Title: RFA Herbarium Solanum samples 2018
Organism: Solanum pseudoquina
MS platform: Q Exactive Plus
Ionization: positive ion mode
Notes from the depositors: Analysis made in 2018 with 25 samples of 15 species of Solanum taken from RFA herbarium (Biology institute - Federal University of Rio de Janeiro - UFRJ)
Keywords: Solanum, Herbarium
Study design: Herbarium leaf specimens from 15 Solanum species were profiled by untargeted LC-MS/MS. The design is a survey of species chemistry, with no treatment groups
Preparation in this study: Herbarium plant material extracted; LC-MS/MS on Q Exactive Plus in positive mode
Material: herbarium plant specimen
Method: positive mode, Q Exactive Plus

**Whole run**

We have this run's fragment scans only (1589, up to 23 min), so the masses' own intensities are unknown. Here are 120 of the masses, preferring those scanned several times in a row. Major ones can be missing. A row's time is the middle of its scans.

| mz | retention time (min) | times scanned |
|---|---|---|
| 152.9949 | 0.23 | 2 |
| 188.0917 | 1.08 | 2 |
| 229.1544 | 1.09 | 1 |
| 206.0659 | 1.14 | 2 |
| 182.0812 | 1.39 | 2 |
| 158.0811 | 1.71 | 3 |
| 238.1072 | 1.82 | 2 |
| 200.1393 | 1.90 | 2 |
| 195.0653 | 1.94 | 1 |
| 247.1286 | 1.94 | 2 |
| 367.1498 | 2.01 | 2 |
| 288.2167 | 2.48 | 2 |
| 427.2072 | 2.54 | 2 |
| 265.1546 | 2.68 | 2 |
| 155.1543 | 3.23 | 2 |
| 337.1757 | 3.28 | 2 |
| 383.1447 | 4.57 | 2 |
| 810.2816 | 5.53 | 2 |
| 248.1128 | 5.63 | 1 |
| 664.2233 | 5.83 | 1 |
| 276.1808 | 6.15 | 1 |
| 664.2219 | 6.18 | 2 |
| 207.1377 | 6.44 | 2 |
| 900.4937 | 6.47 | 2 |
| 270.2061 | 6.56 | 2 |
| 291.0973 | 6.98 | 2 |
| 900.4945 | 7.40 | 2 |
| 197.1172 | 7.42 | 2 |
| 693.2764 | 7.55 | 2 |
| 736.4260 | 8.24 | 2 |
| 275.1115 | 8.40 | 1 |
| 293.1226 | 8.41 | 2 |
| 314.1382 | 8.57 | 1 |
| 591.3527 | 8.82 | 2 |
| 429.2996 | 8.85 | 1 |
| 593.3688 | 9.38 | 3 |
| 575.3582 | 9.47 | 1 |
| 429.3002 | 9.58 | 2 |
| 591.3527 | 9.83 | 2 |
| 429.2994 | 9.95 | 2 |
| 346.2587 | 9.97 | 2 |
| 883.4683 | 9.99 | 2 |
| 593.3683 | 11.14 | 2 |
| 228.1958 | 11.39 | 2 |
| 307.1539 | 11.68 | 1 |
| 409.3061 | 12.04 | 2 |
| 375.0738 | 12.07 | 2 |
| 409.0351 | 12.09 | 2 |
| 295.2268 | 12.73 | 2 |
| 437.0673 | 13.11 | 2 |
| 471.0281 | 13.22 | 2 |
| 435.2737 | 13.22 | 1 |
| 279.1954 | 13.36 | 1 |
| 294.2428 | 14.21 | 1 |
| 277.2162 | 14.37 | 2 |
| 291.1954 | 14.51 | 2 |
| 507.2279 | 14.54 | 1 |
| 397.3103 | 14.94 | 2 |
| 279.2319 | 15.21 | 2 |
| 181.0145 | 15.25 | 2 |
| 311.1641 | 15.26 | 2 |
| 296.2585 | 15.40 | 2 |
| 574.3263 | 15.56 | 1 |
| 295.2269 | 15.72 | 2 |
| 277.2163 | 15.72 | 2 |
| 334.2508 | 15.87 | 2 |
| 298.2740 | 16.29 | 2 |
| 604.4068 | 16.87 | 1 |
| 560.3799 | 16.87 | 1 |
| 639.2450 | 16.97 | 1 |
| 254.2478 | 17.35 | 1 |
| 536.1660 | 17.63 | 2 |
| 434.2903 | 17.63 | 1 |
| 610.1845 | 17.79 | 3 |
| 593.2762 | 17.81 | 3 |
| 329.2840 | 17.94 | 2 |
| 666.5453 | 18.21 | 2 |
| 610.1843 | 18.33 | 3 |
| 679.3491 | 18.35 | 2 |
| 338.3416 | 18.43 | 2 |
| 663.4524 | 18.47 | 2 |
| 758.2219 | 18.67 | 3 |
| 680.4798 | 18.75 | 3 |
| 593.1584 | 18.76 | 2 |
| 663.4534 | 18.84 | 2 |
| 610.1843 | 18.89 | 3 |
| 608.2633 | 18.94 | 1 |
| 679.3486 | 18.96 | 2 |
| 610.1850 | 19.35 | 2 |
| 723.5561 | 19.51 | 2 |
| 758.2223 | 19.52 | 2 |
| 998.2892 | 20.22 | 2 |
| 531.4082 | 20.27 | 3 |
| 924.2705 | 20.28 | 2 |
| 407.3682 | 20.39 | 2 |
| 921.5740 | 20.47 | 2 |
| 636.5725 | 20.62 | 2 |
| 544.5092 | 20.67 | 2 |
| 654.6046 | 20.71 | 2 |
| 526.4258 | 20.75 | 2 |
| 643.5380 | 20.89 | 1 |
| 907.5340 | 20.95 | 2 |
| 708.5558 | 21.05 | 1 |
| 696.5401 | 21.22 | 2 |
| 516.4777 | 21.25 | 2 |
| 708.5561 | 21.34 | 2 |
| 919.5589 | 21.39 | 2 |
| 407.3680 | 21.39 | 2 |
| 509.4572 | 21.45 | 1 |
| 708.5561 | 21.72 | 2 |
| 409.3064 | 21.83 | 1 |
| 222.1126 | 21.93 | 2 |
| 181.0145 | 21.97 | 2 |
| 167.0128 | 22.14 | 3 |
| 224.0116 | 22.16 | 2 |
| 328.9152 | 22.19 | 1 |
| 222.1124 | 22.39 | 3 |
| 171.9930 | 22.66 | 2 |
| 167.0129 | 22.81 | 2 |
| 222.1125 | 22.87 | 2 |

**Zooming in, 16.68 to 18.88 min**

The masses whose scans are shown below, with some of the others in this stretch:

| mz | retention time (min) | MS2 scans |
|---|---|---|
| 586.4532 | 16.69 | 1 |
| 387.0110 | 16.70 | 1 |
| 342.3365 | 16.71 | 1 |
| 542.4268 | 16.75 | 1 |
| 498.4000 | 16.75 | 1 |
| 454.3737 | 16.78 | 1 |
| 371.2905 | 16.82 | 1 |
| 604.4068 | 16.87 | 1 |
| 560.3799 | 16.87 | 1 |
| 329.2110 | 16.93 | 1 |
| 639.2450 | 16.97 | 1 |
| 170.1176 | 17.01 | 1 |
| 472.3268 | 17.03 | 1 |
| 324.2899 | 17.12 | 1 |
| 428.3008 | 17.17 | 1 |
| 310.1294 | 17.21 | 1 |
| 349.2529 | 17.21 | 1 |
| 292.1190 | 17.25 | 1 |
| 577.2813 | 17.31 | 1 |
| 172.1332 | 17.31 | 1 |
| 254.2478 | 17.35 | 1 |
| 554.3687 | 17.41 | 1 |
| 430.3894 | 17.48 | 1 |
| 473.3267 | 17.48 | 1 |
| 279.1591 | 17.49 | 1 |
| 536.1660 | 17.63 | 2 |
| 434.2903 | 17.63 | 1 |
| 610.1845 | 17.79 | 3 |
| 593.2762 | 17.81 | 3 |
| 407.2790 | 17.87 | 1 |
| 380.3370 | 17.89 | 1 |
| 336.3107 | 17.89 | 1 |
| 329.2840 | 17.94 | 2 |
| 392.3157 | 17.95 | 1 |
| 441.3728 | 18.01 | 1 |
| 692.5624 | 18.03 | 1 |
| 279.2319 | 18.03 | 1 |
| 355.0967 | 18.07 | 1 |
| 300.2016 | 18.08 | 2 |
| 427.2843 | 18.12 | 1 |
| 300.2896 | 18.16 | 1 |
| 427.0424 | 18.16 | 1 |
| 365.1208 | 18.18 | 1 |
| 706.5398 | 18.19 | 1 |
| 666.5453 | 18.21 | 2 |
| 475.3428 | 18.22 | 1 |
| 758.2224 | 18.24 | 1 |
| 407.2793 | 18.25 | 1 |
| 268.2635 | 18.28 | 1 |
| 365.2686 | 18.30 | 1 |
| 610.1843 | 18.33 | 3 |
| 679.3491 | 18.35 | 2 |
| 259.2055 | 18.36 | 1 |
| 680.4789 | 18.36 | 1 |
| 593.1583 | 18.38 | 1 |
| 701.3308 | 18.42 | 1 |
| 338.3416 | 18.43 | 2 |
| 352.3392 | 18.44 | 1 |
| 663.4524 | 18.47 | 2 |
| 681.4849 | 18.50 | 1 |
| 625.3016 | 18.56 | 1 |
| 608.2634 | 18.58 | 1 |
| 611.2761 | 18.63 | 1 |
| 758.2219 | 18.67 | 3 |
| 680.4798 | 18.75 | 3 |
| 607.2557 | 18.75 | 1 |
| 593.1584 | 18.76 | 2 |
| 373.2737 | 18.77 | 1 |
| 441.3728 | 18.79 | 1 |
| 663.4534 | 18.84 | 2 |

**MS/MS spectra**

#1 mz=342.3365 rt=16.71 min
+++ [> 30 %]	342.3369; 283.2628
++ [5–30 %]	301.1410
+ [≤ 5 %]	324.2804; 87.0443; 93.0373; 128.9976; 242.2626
Ion formula C21H44NO2+; adduct and structure open.
Assigned peaks:
- 342.3369: precursor
- 283.2628: C18H35O2+ (C3H9N lost)
- 87.0443: C4H7O2+

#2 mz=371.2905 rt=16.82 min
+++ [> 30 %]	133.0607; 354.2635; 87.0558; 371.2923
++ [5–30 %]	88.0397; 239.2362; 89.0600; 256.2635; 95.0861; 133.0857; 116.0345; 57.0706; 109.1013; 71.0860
[M+H]+ of C20H38N2O4; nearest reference CCCCCCCCCCCCCCCC(=O)NC(CC(N)=O)C(=O)O, or a close isomer. Branching and double-bond position are not determined by this spectrum.
Assigned peaks:
- 371.2923: precursor
- 354.2635: C20H36NO4+ (NH3 lost)
- 256.2635: C16H34NO+ (C4H5NO3 lost)
- 239.2362: C16H31O+ (C4H8N2O3 lost)
- 133.0607: C4H9N2O3+
- 116.0345: C4H6NO3+
- 109.1013: C8H13+
- 95.0861: C7H11+
- 88.0397: C3H6NO2+
- 87.0558: C3H7N2O+

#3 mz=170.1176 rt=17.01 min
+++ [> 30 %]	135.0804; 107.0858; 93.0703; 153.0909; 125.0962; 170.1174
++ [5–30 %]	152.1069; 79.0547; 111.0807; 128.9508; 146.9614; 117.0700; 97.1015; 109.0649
Ion formula C9H16NO2+; adduct and structure open.
Assigned peaks:
- 170.1174: precursor
- 153.0909: C9H13O2+ (NH3 lost)
- 152.1069: C9H14NO+ (H2O lost)
- 135.0804: C9H11O+ (H2O + NH3 lost)
- 125.0962: C8H13O+ (CH3NO lost)
- 117.0700: C9H9+ (2 H2O + NH3 lost)
- 111.0807: C7H11O+ (C2H5NO lost)
- 109.0649: C7H9O+ (C2H7NO lost)
- 107.0858: C8H11+ (CH5NO2 lost)
- 97.1015: C7H13+ (C2H3NO2 lost)
- 93.0703: C7H9+ (C2H7NO2 lost)
- 79.0547: C6H7+ (C3H9NO2 lost)

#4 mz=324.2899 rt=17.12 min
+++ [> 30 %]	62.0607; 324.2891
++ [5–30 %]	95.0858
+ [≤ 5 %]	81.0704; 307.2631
[M+H]+ of NAE 18:2, C20H37NO2.
Assigned peaks:
- 324.2891: precursor
- 307.2631: C20H35O2+ (NH3 lost)
- 95.0858: C7H11+
- 81.0704: C6H9+
- 62.0607: C2H8NO+

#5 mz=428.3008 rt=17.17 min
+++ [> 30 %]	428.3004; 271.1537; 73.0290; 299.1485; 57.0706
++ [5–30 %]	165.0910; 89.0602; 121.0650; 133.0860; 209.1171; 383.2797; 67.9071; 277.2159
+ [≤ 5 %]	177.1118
Likely formula C23H38O6 ([M+NH4]+, ion C23H42NO6+). Class: Benzene and substituted derivatives.
Assigned peaks:
- 428.3004: precursor
- 383.2797: C22H39O5+ (CH3NO lost)
- 299.1485: C15H23O6+ (C8H19N lost)
- 277.2159: C18H29O2+ (C5H13NO4 lost)
- 271.1537: C14H23O5+ (C9H19NO lost)
- 209.1171: C12H17O3+
- 165.0910: C10H13O2+
- 121.0650: C8H9O+
- 73.0290: C3H5O2+
- 57.0706: C4H9+
Ranked candidates for C23H38O6 [M+NH4]+:
- CC(C)(C)CC(C)(C)c1ccc(OCCOCCOCCOCCOC=O)cc1 (in silico), p=19%
- none of these, p=81%

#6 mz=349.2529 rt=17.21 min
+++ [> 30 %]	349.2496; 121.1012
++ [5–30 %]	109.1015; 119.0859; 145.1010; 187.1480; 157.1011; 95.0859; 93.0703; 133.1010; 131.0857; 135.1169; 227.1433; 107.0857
Candidate ion formulas, none certain: C25H33O+ 0.83. If C25H33O+: fragments: 227.1433 C16H19O+, 187.1480 C14H19+, 157.1011 C12H13+, 145.1010 C11H13+, 135.1169 C10H15+, 133.1010 C10H13+, 131.0857 C10H11+, 121.1012 C9H13+, 119.0859 C9H11+, 109.1015 C8H13+, 107.0857 C8H11+, 95.0859 C7H11+, 93.0703 C7H9+. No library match.

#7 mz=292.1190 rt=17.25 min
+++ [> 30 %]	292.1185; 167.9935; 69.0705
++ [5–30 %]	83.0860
Likely formula C16H21NS2 ([M+H]+, ion C16H22NS2+). Class: Benzothiazoles.
Assigned peaks:
- 292.1185: precursor
- 167.9935: C7H6NS2+ (C9H16 lost)
- 83.0860: C6H11+
- 69.0705: C5H9+

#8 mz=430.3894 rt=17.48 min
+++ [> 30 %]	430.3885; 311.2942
Ion formula C25H52NO4+; adduct and structure open.
Assigned peaks:
- 430.3885: precursor
- 311.2942: C20H39O2+ (C5H13NO2 lost)

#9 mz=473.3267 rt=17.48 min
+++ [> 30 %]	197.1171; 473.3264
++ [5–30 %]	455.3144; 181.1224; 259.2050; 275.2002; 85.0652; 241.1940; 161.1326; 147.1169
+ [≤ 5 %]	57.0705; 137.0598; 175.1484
Ion formula C29H45O5+; adduct and structure open.
Assigned peaks:
- 473.3264: precursor
- 455.3144: C29H43O4+ (H2O lost)
- 275.2002: C18H27O2+ (C11H18O3 lost)
- 259.2050: C18H27O+
- 197.1171: C11H17O3+
- 181.1224: C11H17O2+
- 175.1484: C13H19+
- 161.1326: C12H17+
- 147.1169: C11H15+
- 137.0598: C8H9O2+
- 85.0652: C5H9O+
- 57.0705: C4H9+

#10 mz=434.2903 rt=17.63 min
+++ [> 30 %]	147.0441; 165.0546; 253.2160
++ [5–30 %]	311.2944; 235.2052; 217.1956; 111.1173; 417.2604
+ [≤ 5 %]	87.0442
Ion formula C25H40NO5+; adduct and structure open. Class: Cinnamic acids and derivatives.
Assigned peaks:
- 253.2160: C16H29O2+ (C9H11NO3 lost)
- 235.2052: C16H27O+ (C9H13NO4 lost)
- 217.1956: C16H25+
- 165.0546: C9H9O3+
- 147.0441: C9H7O2+
- 111.1173: C8H15+
- 87.0442: C4H7O2+

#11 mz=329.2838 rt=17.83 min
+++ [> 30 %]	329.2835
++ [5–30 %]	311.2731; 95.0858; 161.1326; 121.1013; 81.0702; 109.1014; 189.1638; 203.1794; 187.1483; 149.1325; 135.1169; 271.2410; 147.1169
Ion formula C23H37O+; adduct and structure open.
Assigned peaks:
- 329.2835: precursor
- 311.2731: C23H35+ (H2O lost)
- 203.1794: C15H23+ (C8H14O lost)
- 189.1638: C14H21+ (C9H16O lost)
- 187.1483: C14H19+ (C9H18O lost)
- 161.1326: C12H17+ (C11H20O lost)
- 149.1325: C11H17+ (C12H20O lost)
- 147.1169: C11H15+ (C12H22O lost)
- 135.1169: C10H15+ (C13H22O lost)
- 121.1013: C9H13+
- 109.1014: C8H13+
- 95.0858: C7H11+
- 81.0702: C6H9+

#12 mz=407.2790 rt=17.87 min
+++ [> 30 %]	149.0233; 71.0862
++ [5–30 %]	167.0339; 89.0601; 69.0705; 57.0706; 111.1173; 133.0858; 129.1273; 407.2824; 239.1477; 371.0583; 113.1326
Likely formula C24H38O5 ([M+H]+, ion C24H39O5+).
Assigned peaks:
- 407.2824: precursor
- 167.0339: C8H7O4+
- 149.0233: C8H5O3+
- 129.1273: C8H17O+
- 113.1326: C8H17+
- 111.1173: C8H15+
- 71.0862: C5H11+
- 69.0705: C5H9+
- 57.0706: C4H9+
Ranked candidates for C24H38O5 [M+H]+:
- CCCCC(CC)COC(=O)c1ccccc1C(=O)OCC(CC)CC(O)CC, p=5%
- CCCCCCCCOC(=O)c1ccccc1C(=O)OCCCCCCCCO (in silico), p=5%
- none of these, p=90%

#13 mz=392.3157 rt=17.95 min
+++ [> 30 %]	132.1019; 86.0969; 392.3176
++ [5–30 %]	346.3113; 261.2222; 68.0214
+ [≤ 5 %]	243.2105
Likely formula C24H41NO3 ([M+H]+, ion C24H42NO3+). Class: Carboxylic acids and derivatives.
Assigned peaks:
- 392.3176: precursor
- 346.3113: C23H40NO+ (CH2O2 lost)
- 261.2222: C18H29O+ (C6H13NO2 lost)
- 243.2105: C18H27+ (C6H15NO3 lost)
- 132.1019: C6H14NO2+
- 86.0969: C5H12N+

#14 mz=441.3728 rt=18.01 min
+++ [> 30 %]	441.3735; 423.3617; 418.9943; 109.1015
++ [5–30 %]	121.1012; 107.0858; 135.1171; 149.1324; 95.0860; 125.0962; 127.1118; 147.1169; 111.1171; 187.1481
Likely formula C30H48O2 ([M+H]+, ion C30H49O2+). Class: Prenol lipids.
Assigned peaks:
- 441.3735: precursor
- 423.3617: C30H47O+ (H2O lost)
- 187.1481: C14H19+
- 149.1324: C11H17+
- 147.1169: C11H15+
- 135.1171: C10H15+
- 127.1118: C8H15O+
- 125.0962: C8H13O+
- 121.1012: C9H13+
- 111.1171: C8H15+
- 109.1015: C8H13+
- 107.0858: C8H11+
- 95.0860: C7H11+
Ranked candidates:
- Soyaspongenol C, CC1(C)C=CC2(C)CCC3(C)C(=CCC4C5(C)CCC(O)C(C)(CO)C5CCC43C)C2C1 as [M+H]+, p=14%
- soyasapogenol B, CC1(C)CC(O)C2(C)CCC3(C)C(=CCC4C5(C)CCC(O)C(C)(CO)C5CCC43C)C2C1 as [M+H-H2O]+, p=8%
- CC1C(=O)CCC2C1(C)CCC1C2(C)CCC2(C)C3CC(C)(CO)CCC3(CO)CCC12C as [M+H-H2O]+, p=3%
- none of these, p=75%

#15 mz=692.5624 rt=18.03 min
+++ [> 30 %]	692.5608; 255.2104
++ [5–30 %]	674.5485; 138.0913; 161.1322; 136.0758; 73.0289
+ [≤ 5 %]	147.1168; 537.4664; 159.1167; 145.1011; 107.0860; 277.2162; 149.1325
Small ions: 161.1322 C12H17+, 159.1167 C12H15+, 147.1168 C11H15+, 145.1011 C11H13+, 138.0913 C8H12NO+, 136.0758 C8H10NO+, 107.0860 C8H11+. Often a marker: 136.0758 (tyrosine immonium); isomers are possible. Formula: undetermined. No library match.

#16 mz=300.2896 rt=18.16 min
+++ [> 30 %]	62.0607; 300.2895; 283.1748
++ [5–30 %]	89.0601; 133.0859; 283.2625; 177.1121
Fragments are those of a N-acylethanolamine. Mass fits NAE 16:0, C18H37NO2, as [M+H]+. The spectrum gives chain length, not branching or attachment site.
Assigned peaks:
- 300.2895: precursor
- 283.2625: C18H35O2+ (NH3 lost)
- 62.0607: C2H8NO+

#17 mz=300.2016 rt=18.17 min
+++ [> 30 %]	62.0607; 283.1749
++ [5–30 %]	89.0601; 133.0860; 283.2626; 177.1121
Ion formula C12H30NO7+; adduct and structure open. Class: Organooxygen compounds.
Assigned peaks:
- 283.1749: C12H27O7+ (NH3 lost)
- 133.0860: C6H13O3+
- 89.0601: C4H9O2+

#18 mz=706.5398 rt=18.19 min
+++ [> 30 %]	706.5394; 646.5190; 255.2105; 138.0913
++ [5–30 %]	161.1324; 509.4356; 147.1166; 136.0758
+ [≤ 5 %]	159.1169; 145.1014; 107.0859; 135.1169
Losses from the precursor: C2H4O2 to 646.5190. Candidate ion formulas, none certain: C45H72NO5+ 0.54; C38H77NO8P+ 0.25. If C45H72NO5+: peaks explained: 646.5190 C43H68NO3+, 509.4356 C35H57O2+, 255.2105 C19H27+, 161.1324 C12H17+, 159.1169 C12H15+, 147.1166 C11H15+, 145.1014 C11H13+, 135.1169 C10H15+, 107.0859 C8H11+. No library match.

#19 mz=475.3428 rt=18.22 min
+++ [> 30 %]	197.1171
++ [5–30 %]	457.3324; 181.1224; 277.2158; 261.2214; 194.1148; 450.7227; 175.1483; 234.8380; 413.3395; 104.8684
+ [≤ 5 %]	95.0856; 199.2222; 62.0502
Losses from the precursor: H2O to 457.3324. Candidate ion formulas, none certain: C29H47O5+ 0.82. If C29H47O5+: peaks explained: 457.3324 C29H45O4+, 277.2158 C18H29O2+, 261.2214 C18H29O+, 197.1171 C11H17O3+, 181.1224 C11H17O2+, 175.1483 C13H19+, 95.0856 C7H11+. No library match.

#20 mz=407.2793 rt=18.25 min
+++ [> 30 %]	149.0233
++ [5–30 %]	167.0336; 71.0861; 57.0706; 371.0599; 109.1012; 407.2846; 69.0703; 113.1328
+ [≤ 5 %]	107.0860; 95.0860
Likely formula C24H38O5 ([M+H]+, ion C24H39O5+). Class: Benzene and substituted derivatives.
Assigned peaks:
- 167.0336: C8H7O4+
- 149.0233: C8H5O3+
- 113.1328: C8H17+
- 109.1012: C8H13+
- 107.0860: C8H11+
- 95.0860: C7H11+
- 71.0861: C5H11+
- 69.0703: C5H9+
- 57.0706: C4H9+

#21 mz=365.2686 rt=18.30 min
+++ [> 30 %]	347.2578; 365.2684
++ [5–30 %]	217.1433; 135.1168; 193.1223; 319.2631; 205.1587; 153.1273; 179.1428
Ion formula C22H37O4+; adduct and structure open. Class: Fatty Acyls.
Assigned peaks:
- 365.2684: precursor
- 347.2578: C22H35O3+ (H2O lost)
- 319.2631: C21H35O2+ (CH2O2 lost)
- 217.1433: C11H21O4+ (C11H16 lost)
- 205.1587: C14H21O+ (C8H16O3 lost)
- 193.1223: C12H17O2+ (C10H20O2 lost)
- 179.1428: C12H19O+ (C10H18O3 lost)
- 153.1273: C10H17O+
- 135.1168: C10H15+

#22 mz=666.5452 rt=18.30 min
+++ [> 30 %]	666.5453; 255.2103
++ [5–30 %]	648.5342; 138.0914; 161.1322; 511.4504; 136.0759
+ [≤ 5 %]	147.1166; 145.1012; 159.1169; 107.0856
Ion formula probably C43H72NO4+.
Assigned peaks:
- 666.5453: precursor
- 648.5342: C43H70NO3+ (H2O lost)
- 511.4504: C35H59O2+ (C8H13NO2 lost)
- 255.2103: C19H27+
- 161.1322: C12H17+
- 159.1169: C12H15+
- 147.1166: C11H15+
- 145.1012: C11H13+
- 138.0914: C8H12NO+
- 136.0759: C8H10NO+
- 107.0856: C8H11+

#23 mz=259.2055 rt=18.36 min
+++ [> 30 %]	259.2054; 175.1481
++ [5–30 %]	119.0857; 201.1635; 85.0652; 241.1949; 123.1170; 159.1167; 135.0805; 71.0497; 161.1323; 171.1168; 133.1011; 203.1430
Ion formula C18H27O+; adduct and structure open. Class: Prenol lipids.
Assigned peaks:
- 259.2054: precursor
- 241.1949: C18H25+ (H2O lost)
- 203.1430: C14H19O+ (C4H8 lost)
- 201.1635: C15H21+ (C3H6O lost)
- 175.1481: C13H19+ (C5H8O lost)
- 171.1168: C13H15+ (C5H12O lost)
- 161.1323: C12H17+ (C6H10O lost)
- 159.1167: C12H15+ (C6H12O lost)
- 135.0805: C9H11O+ (C9H16 lost)
- 133.1011: C10H13+ (C8H14O lost)
- 123.1170: C9H15+ (C9H12O lost)
- 119.0857: C9H11+ (C9H16O lost)
- 85.0652: C5H9O+ (C13H18 lost)
- 71.0497: C4H7O+ (C14H20 lost)

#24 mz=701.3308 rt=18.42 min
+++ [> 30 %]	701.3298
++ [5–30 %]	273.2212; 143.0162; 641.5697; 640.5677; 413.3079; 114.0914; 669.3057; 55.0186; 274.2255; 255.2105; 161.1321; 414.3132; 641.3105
Likely formula C40H46N4O6 ([M+Na]+, ion C40H46N4NaO6+). Class: Tetrapyrroles and derivatives. Another ion of the same compound would help confirm this.
Assigned peaks:
- 701.3298: precursor
- 669.3057: C39H42N4NaO5+ (CH4O lost)
- 641.3105: C38H42N4NaO4+ (C2H4O2 lost)
- 413.3079: C30H39N+•
- 273.2212: C19H29O+
- 255.2105: C19H27+
- 161.1321: C12H17+
- 114.0914: C6H12NO+
- 55.0186: C3H3O+

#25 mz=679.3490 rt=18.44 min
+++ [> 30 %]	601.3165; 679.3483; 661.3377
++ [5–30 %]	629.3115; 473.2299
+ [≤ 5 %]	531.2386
Appears at about the same time as scan 24, and together they fit one molecule, C40H46N4O6, as [M+Na]+ there and [M+H]+ here. The ion is then C40H47N4O6+.
Assigned peaks:
- 679.3483: precursor
- 661.3377: C40H45N4O5+ (H2O lost)
- 629.3115: C39H41N4O4+
- 601.3165: C38H41N4O3+ (C2H6O3 lost)
- 531.2386: C33H31N4O3+ (C7H16O3 lost)

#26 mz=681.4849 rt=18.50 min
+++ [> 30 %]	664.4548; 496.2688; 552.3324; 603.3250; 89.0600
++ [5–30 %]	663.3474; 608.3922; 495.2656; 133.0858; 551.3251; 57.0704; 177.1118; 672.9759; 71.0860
Small ions: 133.0858 C6H13O3+, 89.0600 C4H9O2+. Often a marker: 133.0858 (polyethylene glycol unit), 89.0600 (polyethylene glycol unit); isomers are possible. Formula: undetermined. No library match.

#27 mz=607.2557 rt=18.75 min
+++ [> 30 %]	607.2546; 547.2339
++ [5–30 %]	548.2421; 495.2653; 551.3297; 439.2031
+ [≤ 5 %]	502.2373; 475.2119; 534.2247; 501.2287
Likely formula C35H34N4O6 ([M+H]+, ion C35H35N4O6+). Class: Tetrapyrroles and derivatives.
Assigned peaks:
- 607.2546: precursor
- 547.2339: C33H31N4O4+ (C2H4O2 lost)
- 502.2373: C34H32NO3+ (CH3N3O3 lost)
- 495.2653: C32H35N2O3+ (C3N2O3 lost)
- 439.2031: C28H27N2O3+ (C7H8N2O3 lost)

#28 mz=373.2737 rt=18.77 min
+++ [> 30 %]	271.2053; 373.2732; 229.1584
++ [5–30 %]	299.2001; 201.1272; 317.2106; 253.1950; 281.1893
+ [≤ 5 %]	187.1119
Ion formula C24H37O3+; adduct and structure open.
Assigned peaks:
- 373.2732: precursor
- 317.2106: C20H29O3+ (C4H8 lost)
- 299.2001: C20H27O2+ (C4H10O lost)
- 271.2053: C19H27O+ (C5H10O2 lost)
- 253.1950: C19H25+ (C5H12O3 lost)
- 229.1584: C16H21O+ (C8H16O2 lost)
- 201.1272: C14H17O+ (C10H20O2 lost)
- 187.1119: C13H15O+ (C11H22O2 lost)

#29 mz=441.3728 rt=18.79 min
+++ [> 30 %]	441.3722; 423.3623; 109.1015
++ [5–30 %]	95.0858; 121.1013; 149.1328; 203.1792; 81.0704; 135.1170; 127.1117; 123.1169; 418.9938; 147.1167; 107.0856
Ion formula C30H49O2+; adduct and structure open. Class: Prenol lipids.
Assigned peaks:
- 441.3722: precursor
- 423.3623: C30H47O+ (H2O lost)
- 203.1792: C15H23+
- 149.1328: C11H17+
- 147.1167: C11H15+
- 135.1170: C10H15+
- 127.1117: C8H15O+
- 123.1169: C9H15+
- 121.1013: C9H13+
- 109.1015: C8H13+
- 107.0856: C8H11+
- 95.0858: C7H11+
- 81.0704: C6H9+

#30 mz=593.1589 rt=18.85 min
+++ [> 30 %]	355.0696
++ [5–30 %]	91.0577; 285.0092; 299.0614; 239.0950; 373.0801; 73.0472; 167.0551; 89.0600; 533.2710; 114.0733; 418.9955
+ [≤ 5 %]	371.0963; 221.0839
Reads as siloxane background ion.

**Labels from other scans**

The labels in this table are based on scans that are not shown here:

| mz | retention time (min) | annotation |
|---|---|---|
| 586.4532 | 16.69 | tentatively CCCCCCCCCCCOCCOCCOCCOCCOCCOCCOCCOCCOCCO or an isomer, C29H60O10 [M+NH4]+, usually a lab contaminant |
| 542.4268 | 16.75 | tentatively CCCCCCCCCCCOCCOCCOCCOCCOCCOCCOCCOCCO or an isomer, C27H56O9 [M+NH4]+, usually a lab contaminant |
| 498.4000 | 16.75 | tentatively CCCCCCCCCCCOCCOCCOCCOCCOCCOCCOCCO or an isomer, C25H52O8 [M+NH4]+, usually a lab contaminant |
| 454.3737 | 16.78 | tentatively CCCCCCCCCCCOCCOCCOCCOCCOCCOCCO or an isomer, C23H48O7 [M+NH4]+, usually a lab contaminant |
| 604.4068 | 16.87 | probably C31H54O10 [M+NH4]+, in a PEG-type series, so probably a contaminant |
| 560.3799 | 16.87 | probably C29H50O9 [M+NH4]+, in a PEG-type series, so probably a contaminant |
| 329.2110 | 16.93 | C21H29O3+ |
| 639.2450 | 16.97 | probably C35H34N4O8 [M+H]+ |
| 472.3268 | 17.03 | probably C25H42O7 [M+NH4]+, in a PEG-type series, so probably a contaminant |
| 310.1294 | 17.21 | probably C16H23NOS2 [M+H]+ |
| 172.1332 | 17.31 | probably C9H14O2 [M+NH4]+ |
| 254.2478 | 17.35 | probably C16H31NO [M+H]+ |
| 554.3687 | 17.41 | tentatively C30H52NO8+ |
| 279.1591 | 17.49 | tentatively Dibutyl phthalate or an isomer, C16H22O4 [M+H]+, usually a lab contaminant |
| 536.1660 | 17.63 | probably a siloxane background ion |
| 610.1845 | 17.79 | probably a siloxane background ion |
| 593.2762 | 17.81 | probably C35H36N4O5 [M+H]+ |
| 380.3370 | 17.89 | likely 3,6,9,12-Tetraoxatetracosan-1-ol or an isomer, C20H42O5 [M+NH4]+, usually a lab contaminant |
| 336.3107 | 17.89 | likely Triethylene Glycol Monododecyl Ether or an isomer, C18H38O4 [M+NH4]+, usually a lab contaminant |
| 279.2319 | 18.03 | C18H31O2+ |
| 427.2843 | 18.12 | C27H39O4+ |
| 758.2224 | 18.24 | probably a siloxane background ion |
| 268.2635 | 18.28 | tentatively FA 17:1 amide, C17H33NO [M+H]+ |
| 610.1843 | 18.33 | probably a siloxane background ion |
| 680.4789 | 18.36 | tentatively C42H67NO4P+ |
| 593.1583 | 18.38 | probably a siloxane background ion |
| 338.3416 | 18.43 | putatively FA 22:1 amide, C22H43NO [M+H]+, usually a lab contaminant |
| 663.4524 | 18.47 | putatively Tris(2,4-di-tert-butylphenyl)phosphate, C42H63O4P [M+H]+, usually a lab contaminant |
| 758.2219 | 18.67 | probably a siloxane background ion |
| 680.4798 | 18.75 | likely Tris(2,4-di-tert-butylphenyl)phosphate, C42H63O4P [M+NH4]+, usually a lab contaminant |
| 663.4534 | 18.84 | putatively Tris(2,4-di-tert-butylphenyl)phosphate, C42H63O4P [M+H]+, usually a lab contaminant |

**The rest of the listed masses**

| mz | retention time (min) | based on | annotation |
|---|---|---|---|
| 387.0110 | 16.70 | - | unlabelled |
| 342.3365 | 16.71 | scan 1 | C21H44NO2+ |
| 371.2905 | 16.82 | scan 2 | tentatively CCCCCCCCCCCCCCCC(=O)NC(CC(N)=O)C(=O)O or an isomer, C20H38N2O4 [M+H]+ |
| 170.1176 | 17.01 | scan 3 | C9H16NO2+ |
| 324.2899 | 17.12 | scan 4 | NAE 18:2, C20H37NO2 [M+H]+ |
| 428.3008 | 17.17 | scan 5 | probably C23H38O6 [M+NH4]+, in a PEG-type series, so probably a contaminant |
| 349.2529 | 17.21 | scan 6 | unlabelled |
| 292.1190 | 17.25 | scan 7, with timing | probably [M+H-H2O]+ of the molecule that gives 310.1294 (C16H23NOS2) |
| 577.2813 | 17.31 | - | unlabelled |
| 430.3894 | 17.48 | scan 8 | C25H52NO4+ |
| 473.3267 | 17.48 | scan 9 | C29H45O5+ |
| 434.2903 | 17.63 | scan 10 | C25H40NO5+ |
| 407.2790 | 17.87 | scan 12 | probably C24H38O5 [M+H]+ |
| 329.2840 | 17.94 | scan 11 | C23H37O+ |
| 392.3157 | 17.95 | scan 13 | probably C24H41NO3 [M+H]+ |
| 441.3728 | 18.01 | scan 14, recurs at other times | probably C30H48O2 [M+H]+ (perhaps background, or a peak's tail) |
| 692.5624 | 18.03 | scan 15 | unlabelled |
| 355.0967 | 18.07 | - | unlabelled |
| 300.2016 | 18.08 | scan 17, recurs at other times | C12H30NO7+ (perhaps background, or a peak's tail) |
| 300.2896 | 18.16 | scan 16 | NAE 16:0, C18H37NO2 [M+H]+ |
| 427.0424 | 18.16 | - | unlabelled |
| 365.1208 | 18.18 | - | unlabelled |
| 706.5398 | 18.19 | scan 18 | unlabelled |
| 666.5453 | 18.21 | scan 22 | tentatively C43H72NO4+ |
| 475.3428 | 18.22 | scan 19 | unlabelled |
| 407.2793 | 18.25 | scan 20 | probably C24H38O5 [M+H]+ |
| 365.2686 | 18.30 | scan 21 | C22H37O4+ |
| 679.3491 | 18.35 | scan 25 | probably C40H46N4O6 [M+H]+ |
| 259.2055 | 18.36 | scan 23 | C18H27O+ |
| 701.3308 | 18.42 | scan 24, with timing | probably [M+Na]+ of the molecule that gives 679.3491 (C40H46N4O6) |
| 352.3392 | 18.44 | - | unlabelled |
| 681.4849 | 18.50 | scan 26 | unlabelled |
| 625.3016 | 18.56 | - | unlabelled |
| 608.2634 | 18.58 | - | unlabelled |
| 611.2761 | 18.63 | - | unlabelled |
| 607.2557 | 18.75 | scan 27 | probably C35H34N4O6 [M+H]+ |
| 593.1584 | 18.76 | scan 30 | probably a siloxane background ion |
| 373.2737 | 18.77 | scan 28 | C24H37O3+ |
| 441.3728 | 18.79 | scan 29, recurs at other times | C30H49O2+ (perhaps background, or a peak's tail) |

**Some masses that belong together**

- At 17.21 min, 2 masses probably come from one molecule, C16H23NOS2: 310.1294 [M+H]+ and 292.1190 [M+H-H2O]+.
- At 18.35 min, 2 masses probably come from one molecule, C40H46N4O6: 679.3491 [M+H]+ and 701.3308 [M+Na]+.